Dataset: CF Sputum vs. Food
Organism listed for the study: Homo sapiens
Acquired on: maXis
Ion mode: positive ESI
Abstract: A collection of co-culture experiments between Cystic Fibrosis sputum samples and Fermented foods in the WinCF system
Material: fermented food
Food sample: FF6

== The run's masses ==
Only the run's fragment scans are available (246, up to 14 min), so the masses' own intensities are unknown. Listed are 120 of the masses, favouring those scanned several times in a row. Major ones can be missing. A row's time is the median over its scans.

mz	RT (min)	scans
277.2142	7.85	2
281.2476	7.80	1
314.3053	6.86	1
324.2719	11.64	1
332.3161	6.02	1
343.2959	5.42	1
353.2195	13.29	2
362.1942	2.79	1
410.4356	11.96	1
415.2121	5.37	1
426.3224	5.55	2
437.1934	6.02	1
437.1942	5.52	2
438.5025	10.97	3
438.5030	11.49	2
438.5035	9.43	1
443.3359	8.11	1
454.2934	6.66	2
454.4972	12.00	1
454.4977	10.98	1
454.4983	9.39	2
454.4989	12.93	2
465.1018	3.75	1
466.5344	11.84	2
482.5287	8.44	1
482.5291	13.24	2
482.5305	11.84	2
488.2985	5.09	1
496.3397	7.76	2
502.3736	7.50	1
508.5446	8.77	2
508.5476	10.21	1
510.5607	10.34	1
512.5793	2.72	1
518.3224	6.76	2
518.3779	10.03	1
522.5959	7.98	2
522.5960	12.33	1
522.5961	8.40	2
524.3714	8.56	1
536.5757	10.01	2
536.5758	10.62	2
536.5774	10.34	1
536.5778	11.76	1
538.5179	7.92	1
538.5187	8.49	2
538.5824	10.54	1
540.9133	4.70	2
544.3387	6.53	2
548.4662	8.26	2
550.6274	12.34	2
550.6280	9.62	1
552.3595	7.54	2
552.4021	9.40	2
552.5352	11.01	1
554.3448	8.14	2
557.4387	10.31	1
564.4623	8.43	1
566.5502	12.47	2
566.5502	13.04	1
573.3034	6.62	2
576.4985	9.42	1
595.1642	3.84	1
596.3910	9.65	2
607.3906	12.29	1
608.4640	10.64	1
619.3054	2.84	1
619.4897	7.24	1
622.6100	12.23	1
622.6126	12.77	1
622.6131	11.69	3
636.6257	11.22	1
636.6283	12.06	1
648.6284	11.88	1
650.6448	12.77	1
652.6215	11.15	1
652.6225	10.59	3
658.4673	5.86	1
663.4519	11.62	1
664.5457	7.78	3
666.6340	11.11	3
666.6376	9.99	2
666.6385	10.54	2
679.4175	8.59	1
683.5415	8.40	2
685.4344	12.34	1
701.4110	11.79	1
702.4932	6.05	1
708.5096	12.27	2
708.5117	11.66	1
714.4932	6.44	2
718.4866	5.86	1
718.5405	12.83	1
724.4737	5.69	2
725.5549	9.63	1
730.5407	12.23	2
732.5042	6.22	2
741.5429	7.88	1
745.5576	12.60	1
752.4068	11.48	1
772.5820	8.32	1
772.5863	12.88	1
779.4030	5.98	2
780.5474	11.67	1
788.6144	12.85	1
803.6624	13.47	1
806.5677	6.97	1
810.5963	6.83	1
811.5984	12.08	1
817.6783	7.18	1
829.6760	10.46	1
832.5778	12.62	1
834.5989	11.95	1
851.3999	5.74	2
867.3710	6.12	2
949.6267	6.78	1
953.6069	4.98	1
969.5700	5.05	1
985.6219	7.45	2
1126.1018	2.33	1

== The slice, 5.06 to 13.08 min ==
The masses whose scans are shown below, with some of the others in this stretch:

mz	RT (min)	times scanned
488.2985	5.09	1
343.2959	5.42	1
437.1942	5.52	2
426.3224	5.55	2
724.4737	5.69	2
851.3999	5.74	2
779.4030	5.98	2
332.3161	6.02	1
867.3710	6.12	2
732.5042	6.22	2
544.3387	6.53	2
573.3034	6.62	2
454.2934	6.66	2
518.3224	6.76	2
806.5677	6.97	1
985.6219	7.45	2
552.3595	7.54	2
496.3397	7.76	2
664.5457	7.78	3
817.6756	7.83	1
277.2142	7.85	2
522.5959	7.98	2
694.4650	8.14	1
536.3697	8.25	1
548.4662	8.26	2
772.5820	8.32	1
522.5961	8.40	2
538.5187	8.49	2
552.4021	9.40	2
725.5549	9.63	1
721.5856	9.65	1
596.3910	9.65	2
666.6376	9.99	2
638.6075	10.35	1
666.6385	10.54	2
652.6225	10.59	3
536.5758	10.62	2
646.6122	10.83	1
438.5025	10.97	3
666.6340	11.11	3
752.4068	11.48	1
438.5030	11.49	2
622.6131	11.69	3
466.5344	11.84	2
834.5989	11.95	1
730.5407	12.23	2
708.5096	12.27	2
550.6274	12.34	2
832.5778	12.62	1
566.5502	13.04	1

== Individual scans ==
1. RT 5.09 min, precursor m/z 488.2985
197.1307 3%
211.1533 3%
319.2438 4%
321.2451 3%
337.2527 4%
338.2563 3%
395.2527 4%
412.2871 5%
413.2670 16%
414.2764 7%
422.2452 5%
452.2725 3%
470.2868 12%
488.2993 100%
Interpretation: Assigned ions: 470.2868 C26H41NNaO5+, 413.2670 C24H38NaO4+, 412.2871 C26H38NO3+. glycocholic acid, CC(CCC(=O)NCC(=O)O)C1CCC2C3C(O)CC4CC(O)CCC4(C)C3CC(O)C12C or a close isomer (C26H43NO6, [M+Na]+). (p = 0.93). Likely class: Steroids and steroid derivatives.
Candidates for C26H43NO6 [M+Na]+, with the chance of each: 0.16 glycocholic acid, CC(CCC(=O)NCC(=O)O)C1CCC2C3C(O)CC4CC(O)CCC4(C)C3CC(O)C12C; 0.08 CC(CCC(=O)NCC(=O)O)C1CCC2C3(O)CCC4CC(O)CCC4(C)C3CC(O)C12C; 0.06 CC(CCC(=O)NCC(=O)O)C1CCC2C3CC(O)C4CC(O)CCC4(C)C3CC(O)C12C; 0.04 CC(CCC(=O)NCC(=O)O)C1CCC2C3CC(O)C4(O)CC(O)CCC4(C)C3CCC12C; 0.66 other

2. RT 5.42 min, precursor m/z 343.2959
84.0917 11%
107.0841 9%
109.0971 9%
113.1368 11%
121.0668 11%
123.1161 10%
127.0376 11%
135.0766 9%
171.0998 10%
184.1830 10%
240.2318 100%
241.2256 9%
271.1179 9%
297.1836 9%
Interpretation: Composition C19H39N2O3+; not identified further. (p = 0.99) Likely class: Carboxylic acids and derivatives.

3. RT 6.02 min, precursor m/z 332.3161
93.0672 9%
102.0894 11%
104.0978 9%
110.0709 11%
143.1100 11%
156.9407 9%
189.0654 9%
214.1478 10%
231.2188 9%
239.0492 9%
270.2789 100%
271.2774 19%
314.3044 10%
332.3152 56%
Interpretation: Assigned ions: 314.3044 C19H40NO2+, 270.2789 C17H36NO+. Composition C19H42NO3+; not identified further. (p = 0.96)

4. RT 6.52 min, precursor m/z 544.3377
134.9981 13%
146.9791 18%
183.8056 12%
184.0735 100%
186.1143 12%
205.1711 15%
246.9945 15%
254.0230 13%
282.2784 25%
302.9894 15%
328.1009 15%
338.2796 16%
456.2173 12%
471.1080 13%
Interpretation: Composition C28H51NO7P+; not identified further. A better scan would help confirm this.

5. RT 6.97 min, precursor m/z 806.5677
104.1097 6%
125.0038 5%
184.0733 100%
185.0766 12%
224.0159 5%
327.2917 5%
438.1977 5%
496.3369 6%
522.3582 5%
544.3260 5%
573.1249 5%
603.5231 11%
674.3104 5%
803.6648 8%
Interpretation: Likely the lipid PC 38:6 (C46H80NO8P, [M+H]+). (p = 0.79)

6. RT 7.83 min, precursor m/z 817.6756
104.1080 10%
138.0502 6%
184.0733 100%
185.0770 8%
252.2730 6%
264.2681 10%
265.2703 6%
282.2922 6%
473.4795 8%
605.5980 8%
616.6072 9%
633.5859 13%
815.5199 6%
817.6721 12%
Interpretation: Tentative composition C46H94N2O7P+. A better scan would help confirm this. (p = 0.57)

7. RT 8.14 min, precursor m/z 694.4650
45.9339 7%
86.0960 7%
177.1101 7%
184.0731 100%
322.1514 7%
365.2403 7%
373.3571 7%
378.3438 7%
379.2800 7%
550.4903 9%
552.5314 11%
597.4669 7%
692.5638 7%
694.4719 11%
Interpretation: Tentative composition C35H69NO10P+. (p = 0.83).
Candidates for C35H69NO10P [M]+, with the chance of each: 0.14 CCCCCCCCCCCC(=O)OC1C(COP(=O)(O)OCC[N+](C)(C)C)OC(OC)C1OC(=O)CCCCCCCCCCC; 0.86 other

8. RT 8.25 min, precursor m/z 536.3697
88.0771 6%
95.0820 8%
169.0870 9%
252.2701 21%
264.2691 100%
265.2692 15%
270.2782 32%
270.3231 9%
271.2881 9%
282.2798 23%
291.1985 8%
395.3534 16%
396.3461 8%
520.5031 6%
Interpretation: Tentative composition C27H55NO7P+. A better scan would help confirm this. (p = 0.73)

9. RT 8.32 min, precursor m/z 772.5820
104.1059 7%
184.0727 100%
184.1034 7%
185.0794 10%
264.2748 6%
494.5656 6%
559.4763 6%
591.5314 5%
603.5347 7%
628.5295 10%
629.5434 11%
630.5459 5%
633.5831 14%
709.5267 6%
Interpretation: Fragment formulas: 633.5831 C41H77O4+, 628.5295 C40H70NO4+. Tentative composition C43H83NO8P+. (p = 0.75)

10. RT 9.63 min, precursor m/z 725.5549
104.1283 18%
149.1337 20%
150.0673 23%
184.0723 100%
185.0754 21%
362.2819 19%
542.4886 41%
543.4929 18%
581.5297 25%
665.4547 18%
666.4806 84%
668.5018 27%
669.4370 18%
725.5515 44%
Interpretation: Losses from the precursor: C3H9N to 666.4806.

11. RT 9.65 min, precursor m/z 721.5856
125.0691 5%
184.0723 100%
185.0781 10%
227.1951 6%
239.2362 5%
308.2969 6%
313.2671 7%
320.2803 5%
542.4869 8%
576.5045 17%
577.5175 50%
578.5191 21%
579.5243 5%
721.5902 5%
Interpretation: Assigned ions: 320.2803 C17H38NO4+, 308.2969 C20H38NO+, 239.2362 C16H31O+. Tentative composition C39H82N2O7P+.

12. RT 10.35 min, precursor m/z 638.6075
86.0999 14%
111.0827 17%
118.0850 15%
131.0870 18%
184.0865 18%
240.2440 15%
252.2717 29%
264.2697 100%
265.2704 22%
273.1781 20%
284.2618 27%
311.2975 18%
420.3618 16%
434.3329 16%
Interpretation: A weak lead: Cer 40:1;O3, C40H79NO4, [M+H]+. Much of the strong signal is not assigned to this ion.

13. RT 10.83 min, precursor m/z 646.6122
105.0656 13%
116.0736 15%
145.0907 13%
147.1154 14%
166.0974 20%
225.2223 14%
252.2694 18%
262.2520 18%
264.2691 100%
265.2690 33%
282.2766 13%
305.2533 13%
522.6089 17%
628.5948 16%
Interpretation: Fragment formulas: 264.2691 C18H34N+, 252.2694 C17H34N+, 225.2223 C15H29O+. Likely the lipid Cer 42:3;O2 (C42H79NO3, [M+H]+).

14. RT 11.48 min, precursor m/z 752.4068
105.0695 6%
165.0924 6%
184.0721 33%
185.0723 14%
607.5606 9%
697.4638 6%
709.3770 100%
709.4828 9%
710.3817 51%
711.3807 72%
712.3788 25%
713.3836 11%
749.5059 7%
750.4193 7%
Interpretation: Low-mass fragments fit 105.0695 C8H9+.

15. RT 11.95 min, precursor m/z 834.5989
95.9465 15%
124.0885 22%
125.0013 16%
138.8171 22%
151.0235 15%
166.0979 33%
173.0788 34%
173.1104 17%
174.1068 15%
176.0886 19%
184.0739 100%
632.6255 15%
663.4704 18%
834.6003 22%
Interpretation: Tentative composition C48H85NO8P+.

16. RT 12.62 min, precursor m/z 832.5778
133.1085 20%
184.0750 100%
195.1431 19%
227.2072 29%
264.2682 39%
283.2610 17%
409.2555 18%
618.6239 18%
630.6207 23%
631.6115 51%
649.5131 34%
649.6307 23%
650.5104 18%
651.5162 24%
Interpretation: Tentative composition C46H84NNaO8P+. This ion alone may not settle the call.

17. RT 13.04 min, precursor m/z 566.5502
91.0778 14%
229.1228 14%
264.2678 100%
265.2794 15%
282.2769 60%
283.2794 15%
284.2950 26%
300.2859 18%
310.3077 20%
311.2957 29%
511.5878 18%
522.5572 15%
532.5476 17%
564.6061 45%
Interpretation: Assigned ions: 311.2957 C20H39O2+, 284.2950 C18H38NO+, 264.2678 C18H34N+. C36H72NO3+; most likely C36H71NO3 as [M+H]+. No structure assigned.

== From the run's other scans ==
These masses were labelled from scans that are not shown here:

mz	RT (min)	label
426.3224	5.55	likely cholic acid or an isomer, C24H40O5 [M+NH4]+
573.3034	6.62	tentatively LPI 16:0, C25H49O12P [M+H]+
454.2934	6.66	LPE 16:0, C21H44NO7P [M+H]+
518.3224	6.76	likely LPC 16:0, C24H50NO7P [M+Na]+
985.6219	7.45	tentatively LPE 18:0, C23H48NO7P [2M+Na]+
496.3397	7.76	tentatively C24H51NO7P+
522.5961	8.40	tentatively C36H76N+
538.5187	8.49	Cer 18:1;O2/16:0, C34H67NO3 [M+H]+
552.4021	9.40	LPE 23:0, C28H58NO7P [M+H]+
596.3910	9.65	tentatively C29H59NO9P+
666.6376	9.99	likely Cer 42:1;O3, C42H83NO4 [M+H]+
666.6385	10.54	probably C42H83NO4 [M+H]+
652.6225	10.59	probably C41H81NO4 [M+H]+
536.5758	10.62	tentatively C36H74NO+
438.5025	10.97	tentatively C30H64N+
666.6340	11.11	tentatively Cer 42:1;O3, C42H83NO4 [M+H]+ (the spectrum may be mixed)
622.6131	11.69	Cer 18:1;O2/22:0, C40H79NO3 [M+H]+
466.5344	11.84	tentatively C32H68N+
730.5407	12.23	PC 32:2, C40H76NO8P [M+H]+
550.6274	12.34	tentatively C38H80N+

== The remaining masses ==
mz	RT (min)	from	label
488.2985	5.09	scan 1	glycocholic acid or an isomer, C26H43NO6 [M+Na]+
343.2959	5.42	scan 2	C19H39N2O3+
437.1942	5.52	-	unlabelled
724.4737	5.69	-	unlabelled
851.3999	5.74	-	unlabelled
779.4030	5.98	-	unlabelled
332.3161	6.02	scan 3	C19H42NO3+
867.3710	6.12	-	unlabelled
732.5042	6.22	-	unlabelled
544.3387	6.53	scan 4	probably C28H51NO7P+
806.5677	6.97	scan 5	likely PC 38:6, C46H80NO8P [M+H]+
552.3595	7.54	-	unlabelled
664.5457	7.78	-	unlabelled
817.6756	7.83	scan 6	tentatively C46H94N2O7P+
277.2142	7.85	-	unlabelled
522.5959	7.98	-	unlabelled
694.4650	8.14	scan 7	tentatively C35H69NO10P+
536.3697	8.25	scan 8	tentatively C27H55NO7P+
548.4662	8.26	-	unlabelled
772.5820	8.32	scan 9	tentatively C43H83NO8P+
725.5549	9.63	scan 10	unlabelled
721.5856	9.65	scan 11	tentatively C39H82N2O7P+
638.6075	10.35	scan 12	tentatively Cer 40:1;O3, C40H79NO4 [M+H]+ (the spectrum may be mixed)
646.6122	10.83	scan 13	likely Cer 42:3;O2, C42H79NO3 [M+H]+
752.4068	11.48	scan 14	unlabelled
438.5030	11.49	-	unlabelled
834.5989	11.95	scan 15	tentatively C48H85NO8P+
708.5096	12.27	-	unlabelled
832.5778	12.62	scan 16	tentatively C46H84NNaO8P+
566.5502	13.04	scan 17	probably C36H71NO3 [M+H]+